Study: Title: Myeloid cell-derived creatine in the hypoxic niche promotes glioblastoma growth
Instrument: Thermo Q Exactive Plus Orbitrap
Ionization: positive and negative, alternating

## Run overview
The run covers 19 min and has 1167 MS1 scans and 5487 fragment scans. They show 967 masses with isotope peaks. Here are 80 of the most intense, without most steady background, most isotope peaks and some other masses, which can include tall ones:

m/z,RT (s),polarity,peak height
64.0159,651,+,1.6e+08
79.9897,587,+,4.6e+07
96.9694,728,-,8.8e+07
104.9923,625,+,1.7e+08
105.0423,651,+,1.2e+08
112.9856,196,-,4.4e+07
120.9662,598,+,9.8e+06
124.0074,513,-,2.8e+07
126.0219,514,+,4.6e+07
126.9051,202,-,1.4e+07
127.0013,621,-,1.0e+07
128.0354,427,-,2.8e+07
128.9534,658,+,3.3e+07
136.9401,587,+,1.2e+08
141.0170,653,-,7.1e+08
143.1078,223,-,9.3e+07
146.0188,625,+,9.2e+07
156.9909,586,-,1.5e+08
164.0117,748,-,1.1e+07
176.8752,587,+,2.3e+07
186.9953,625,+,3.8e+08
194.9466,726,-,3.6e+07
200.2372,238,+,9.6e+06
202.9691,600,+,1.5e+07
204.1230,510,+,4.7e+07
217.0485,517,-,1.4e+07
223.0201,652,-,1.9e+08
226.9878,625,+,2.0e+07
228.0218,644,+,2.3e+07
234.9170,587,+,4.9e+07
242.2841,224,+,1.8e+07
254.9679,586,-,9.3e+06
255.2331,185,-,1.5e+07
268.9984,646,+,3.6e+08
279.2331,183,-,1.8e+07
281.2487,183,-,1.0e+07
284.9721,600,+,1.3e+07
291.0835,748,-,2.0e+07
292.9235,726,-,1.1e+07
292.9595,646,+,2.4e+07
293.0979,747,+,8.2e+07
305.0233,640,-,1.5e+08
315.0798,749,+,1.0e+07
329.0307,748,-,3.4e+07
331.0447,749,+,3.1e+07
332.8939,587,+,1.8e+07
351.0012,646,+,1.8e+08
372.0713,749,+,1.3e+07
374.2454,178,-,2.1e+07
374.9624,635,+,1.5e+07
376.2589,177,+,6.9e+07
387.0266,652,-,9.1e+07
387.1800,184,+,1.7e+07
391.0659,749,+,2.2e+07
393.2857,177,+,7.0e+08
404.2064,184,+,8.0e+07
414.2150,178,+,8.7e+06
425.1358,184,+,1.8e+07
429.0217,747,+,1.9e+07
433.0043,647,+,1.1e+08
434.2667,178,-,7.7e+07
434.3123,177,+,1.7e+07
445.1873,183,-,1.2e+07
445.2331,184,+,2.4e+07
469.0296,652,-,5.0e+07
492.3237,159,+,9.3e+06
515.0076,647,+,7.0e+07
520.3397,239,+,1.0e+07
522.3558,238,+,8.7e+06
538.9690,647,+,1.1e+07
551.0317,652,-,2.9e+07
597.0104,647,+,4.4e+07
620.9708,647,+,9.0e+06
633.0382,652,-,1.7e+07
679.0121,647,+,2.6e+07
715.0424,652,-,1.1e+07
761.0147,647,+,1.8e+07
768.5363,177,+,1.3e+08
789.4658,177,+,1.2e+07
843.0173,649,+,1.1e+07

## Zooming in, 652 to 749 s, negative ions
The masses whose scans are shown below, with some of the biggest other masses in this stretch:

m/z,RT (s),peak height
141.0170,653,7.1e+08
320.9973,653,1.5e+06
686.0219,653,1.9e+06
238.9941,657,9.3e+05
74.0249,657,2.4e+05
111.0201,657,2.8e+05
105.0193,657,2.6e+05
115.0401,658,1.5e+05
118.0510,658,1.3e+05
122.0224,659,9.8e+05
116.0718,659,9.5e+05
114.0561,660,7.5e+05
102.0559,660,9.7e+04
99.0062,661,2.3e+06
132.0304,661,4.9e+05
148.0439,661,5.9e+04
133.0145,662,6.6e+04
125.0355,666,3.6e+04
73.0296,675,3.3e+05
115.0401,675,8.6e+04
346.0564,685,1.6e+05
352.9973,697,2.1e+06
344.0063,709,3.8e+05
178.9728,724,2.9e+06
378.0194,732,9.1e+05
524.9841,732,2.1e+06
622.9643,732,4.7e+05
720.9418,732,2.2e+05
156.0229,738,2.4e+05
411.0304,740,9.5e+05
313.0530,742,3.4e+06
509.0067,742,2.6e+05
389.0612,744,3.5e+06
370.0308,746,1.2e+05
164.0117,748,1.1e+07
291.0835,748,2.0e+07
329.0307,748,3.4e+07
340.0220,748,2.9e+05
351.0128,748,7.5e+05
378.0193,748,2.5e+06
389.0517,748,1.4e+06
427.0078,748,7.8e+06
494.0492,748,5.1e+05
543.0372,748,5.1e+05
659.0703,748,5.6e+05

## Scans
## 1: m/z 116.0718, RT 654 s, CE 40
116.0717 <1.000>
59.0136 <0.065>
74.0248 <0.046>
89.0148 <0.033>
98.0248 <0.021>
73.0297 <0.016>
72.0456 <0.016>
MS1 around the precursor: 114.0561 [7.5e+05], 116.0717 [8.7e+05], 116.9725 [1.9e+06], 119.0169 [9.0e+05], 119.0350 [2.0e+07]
Composition C5H10NO2-; not identified further. Class: Carboxylic acids and derivatives.
Assigned peaks: 59.0136 = C2H3O2- (C3H7N lost) | 72.0456 = C3H6NO- (C2H4O lost) | 73.0297 = C3H5O2- (C2H5N lost) | 74.0248 = C2H4NO2- (C3H6 lost) | 116.0717 = C5H10NO2- (precursor)

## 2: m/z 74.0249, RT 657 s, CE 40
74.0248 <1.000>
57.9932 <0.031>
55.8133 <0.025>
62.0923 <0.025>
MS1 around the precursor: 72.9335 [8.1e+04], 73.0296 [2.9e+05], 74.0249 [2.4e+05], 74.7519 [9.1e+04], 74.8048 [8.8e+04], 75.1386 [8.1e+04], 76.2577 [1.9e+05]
Ion formula probably C2H4NO2-. A better scan would help confirm this.

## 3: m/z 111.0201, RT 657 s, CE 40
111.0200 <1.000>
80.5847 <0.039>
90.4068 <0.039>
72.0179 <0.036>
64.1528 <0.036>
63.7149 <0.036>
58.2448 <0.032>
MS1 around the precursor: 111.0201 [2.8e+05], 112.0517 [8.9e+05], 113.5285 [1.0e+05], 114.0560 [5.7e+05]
Ion formula probably C4H3N2O2-. A better scan would help confirm this.

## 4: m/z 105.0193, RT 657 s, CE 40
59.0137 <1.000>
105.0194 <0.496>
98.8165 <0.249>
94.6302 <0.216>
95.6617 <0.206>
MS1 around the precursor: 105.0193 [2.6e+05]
Composition C3H5O4-; not identified further. A better scan would help confirm this.
Assigned peaks: 59.0137 = C2H3O2- (CH2O2 lost) | 105.0194 = C3H5O4- (precursor)

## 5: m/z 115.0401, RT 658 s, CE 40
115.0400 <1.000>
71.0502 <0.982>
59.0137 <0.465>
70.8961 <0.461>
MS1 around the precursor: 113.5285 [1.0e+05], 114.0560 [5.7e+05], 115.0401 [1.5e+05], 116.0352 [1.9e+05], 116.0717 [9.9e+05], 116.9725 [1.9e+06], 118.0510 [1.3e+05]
Likely formula C5H8O3 ([M-H]-, ion C5H7O3-).
Assigned peaks: 59.0137 = C2H3O2- (C3H4O lost) | 71.0502 = C4H7O- (CO2 lost) | 115.0400 = C5H7O3- (precursor)
Structure candidates for C5H8O3 [M-H]-, most likely first: 5-oxopentanoate, O=CCCCC(=O)O, p=0.34 | 4-hydroxypent-2-enoic acid, CC(O)C=CC(=O)O, p=0.08 | 3-Oxopentanoic acid, CCC(=O)CC(=O)O, p=0.06 | other, p=0.52

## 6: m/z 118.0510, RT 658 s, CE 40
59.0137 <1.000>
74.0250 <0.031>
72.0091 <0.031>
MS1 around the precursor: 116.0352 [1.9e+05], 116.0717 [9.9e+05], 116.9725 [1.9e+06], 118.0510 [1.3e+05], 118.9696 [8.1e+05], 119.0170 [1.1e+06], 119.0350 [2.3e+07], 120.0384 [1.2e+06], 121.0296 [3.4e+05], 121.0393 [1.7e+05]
Likely formula C4H9NO3 ([M-H]-, ion C4H8NO3-). Class: Carboxylic acids and derivatives.
Assigned peaks: 59.0137 = C2H3O2- (C2H5NO lost)
Structure candidates for C4H9NO3 [M-H]-, most likely first: threonine, CC(O)C(N)C(=O)O, p=0.44 | N-hydroxy-N-(2-hydroxyethyl)acetamide, CC(=O)N(O)CCO, p=0.09 | .gamma.-Amino-.beta.-hydroxybutyric acid, NCC(O)CC(=O)O, p=0.08 | N-ethoxy-N-hydroxyacetamide, CCON(O)C(C)=O, p=0.08 | N-hydroxy-N-(1-hydroxyethyl)acetamide, CC(=O)N(O)C(C)O, p=0.05 | other, p=0.26

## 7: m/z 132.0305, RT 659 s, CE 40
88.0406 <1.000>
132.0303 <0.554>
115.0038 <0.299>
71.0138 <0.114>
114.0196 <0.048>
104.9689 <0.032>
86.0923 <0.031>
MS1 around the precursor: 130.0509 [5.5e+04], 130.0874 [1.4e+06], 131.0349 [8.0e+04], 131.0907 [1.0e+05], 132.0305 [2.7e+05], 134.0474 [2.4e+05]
[M-H]- of C4H7NO4, probably Aspartic acid, NC(CC(=O)O)C(=O)O. Class: Carboxylic acids and derivatives.
Assigned peaks: 71.0138 = C3H3O2- (CH3NO2 lost) | 88.0406 = C3H6NO2- (CO2 lost) | 114.0196 = C4H4NO3- (H2O lost) | 115.0038 = C4H3O4- (NH3 lost) | 132.0303 = C4H6NO4- (precursor)
Structure candidates for C4H7NO4 [M-H]-, most likely first: Aspartic acid, NC(CC(=O)O)C(=O)O, p=0.79 | other, p=0.21

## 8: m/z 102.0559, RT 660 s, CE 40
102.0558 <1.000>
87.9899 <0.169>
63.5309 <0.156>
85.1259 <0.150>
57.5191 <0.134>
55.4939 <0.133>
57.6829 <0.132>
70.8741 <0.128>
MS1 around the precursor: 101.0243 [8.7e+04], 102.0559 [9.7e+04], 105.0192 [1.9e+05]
Composition C4H8NO2-; not identified further. A better scan would help confirm this.

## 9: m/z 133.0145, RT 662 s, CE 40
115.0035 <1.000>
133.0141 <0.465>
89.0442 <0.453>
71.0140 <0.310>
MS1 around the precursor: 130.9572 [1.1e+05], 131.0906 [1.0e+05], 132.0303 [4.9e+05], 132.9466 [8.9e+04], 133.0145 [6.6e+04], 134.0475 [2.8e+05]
Composition C4H5O5-; not identified further.
Assigned peaks: 71.0140 = C3H3O2- (CH2O3 lost) | 115.0035 = C4H3O4- (H2O lost) | 133.0141 = C4H5O5- (precursor)

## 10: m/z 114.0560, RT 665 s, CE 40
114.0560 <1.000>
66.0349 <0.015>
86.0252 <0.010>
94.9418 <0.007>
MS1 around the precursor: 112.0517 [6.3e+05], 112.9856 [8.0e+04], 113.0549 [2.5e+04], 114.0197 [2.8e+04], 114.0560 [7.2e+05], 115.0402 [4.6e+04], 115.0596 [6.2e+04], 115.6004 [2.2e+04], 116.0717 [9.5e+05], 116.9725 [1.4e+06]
Likely formula C5H9NO2 ([M-H]-, ion C5H8NO2-).
Assigned peaks: 66.0349 = C4H4N- (CH4O2 lost) | 86.0252 = C3H4NO2- (C2H4 lost) | 114.0560 = C5H8NO2- (precursor)

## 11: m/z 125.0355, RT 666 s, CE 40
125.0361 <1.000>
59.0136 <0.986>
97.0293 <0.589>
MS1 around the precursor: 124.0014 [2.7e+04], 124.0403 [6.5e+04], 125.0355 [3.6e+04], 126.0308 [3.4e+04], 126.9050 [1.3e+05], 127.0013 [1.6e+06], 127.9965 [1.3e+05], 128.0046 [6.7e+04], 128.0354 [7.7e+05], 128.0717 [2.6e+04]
Likely formula C5H6N2O2 ([M-H]-, ion C5H5N2O2-). A better scan would help confirm this.
Assigned peaks: 59.0136 = C2H3O2- (C3H2N2 lost) | 125.0361 = C5H5N2O2- (precursor)

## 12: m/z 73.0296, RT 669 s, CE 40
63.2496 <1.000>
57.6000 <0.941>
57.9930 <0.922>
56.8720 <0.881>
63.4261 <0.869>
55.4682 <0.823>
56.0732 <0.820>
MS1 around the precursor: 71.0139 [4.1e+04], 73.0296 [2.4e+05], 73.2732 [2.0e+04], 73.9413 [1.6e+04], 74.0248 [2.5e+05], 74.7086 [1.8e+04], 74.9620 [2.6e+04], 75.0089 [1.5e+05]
Composition C3H5O2-; not identified further. May be an in-source fragment. Some main peaks are unassigned, so the spectrum may be mixed.

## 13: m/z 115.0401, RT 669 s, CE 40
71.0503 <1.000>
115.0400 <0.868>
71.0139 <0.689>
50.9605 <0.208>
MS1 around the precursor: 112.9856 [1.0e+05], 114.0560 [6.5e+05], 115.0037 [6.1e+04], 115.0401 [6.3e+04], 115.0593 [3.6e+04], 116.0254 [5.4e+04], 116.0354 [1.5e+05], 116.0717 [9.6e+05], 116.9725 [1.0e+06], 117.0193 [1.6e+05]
Likely formula C5H8O3 ([M-H]-, ion C5H7O3-). The spectrum may be mixed.
Assigned peaks: 71.0139 = C3H3O2- (C2H4O lost) | 71.0503 = C4H7O- (CO2 lost) | 115.0400 = C5H7O3- (precursor)
Structure candidates for C5H8O3 [M-H]-, most likely first: 2-methyloxetane-3-carboxylic acid, CC1OCC1C(=O)O, p=0.14 | 2,3-dimethyloxirane-2-carboxylic acid, CC1OC1(C)C(=O)O, p=0.10 | 4-hydroxypent-2-enoic acid, CC(O)C=CC(=O)O, p=0.07 | 3-Oxopentanoic acid, CCC(=O)CC(=O)O, p=0.07 | Levulinic acid, CC(=O)CCC(=O)O, p=0.04 | other, p=0.58

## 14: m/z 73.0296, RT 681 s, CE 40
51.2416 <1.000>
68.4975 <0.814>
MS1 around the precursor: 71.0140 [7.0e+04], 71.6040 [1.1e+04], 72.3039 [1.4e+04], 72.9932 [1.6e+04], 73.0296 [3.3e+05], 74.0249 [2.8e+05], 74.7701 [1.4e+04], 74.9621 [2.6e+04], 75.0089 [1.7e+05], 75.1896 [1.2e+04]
Composition C3H5O2-; not identified further. May be an in-source fragment. Some main peaks are unassigned, so the spectrum may be mixed.

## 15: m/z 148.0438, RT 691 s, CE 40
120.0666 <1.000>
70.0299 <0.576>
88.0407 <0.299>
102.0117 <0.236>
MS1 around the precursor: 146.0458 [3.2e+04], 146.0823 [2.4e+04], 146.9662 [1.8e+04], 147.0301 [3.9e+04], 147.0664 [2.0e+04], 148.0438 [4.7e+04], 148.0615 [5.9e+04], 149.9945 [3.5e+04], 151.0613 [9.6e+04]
Composition C5H10NO2S-; not identified further. Some main peaks are unassigned, so the spectrum may be mixed. The spectrum may be mixed.

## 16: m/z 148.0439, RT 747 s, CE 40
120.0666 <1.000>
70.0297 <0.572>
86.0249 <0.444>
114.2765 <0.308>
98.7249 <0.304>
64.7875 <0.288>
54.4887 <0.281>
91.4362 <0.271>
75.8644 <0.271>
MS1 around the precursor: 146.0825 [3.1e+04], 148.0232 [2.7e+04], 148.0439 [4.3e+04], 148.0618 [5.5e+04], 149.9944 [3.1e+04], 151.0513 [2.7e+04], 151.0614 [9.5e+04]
Composition C5H10NO2S-; not identified further. A better scan would help confirm this. Some main peaks are unassigned, so the spectrum may be mixed. The spectrum may be mixed.

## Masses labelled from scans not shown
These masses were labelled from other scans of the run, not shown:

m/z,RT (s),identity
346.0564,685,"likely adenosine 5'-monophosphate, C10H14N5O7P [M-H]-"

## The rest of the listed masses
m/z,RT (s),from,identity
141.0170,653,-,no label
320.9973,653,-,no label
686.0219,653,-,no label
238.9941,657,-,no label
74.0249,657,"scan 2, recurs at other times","tentatively C2H4NO2- (perhaps background, or a peak's tail)"
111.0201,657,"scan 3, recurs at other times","tentatively C4H3N2O2- (perhaps background, or a peak's tail)"
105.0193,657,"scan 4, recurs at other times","probably C3H5O4- (perhaps background, or a peak's tail)"
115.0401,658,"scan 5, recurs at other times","probably C5H8O3 [M-H]- (perhaps background, or a peak's tail)"
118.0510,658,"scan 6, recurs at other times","probably C4H9NO3 [M-H]- (perhaps background, or a peak's tail)"
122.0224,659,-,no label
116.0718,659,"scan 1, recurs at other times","C5H10NO2- (perhaps background, or a peak's tail)"
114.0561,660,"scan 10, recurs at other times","probably C5H9NO2 [M-H]- (perhaps background, or a peak's tail)"
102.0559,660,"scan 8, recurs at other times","probably C4H8NO2- (perhaps background, or a peak's tail)"
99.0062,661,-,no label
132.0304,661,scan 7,"likely Aspartic acid, C4H7NO4 [M-H]-"
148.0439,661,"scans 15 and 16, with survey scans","probably an isotope peak of 146.0457, and not the ion that its scan alone suggests"
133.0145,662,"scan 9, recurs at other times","C4H5O5- (perhaps background, or a peak's tail)"
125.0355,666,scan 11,probably C5H6N2O2 [M-H]-
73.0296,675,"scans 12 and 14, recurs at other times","probably C3H5O2- (the spectrum may be mixed) (perhaps background, or a peak's tail)"
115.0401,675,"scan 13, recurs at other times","probably C5H8O3 [M-H]- (the spectrum may be mixed) (perhaps background, or a peak's tail)"
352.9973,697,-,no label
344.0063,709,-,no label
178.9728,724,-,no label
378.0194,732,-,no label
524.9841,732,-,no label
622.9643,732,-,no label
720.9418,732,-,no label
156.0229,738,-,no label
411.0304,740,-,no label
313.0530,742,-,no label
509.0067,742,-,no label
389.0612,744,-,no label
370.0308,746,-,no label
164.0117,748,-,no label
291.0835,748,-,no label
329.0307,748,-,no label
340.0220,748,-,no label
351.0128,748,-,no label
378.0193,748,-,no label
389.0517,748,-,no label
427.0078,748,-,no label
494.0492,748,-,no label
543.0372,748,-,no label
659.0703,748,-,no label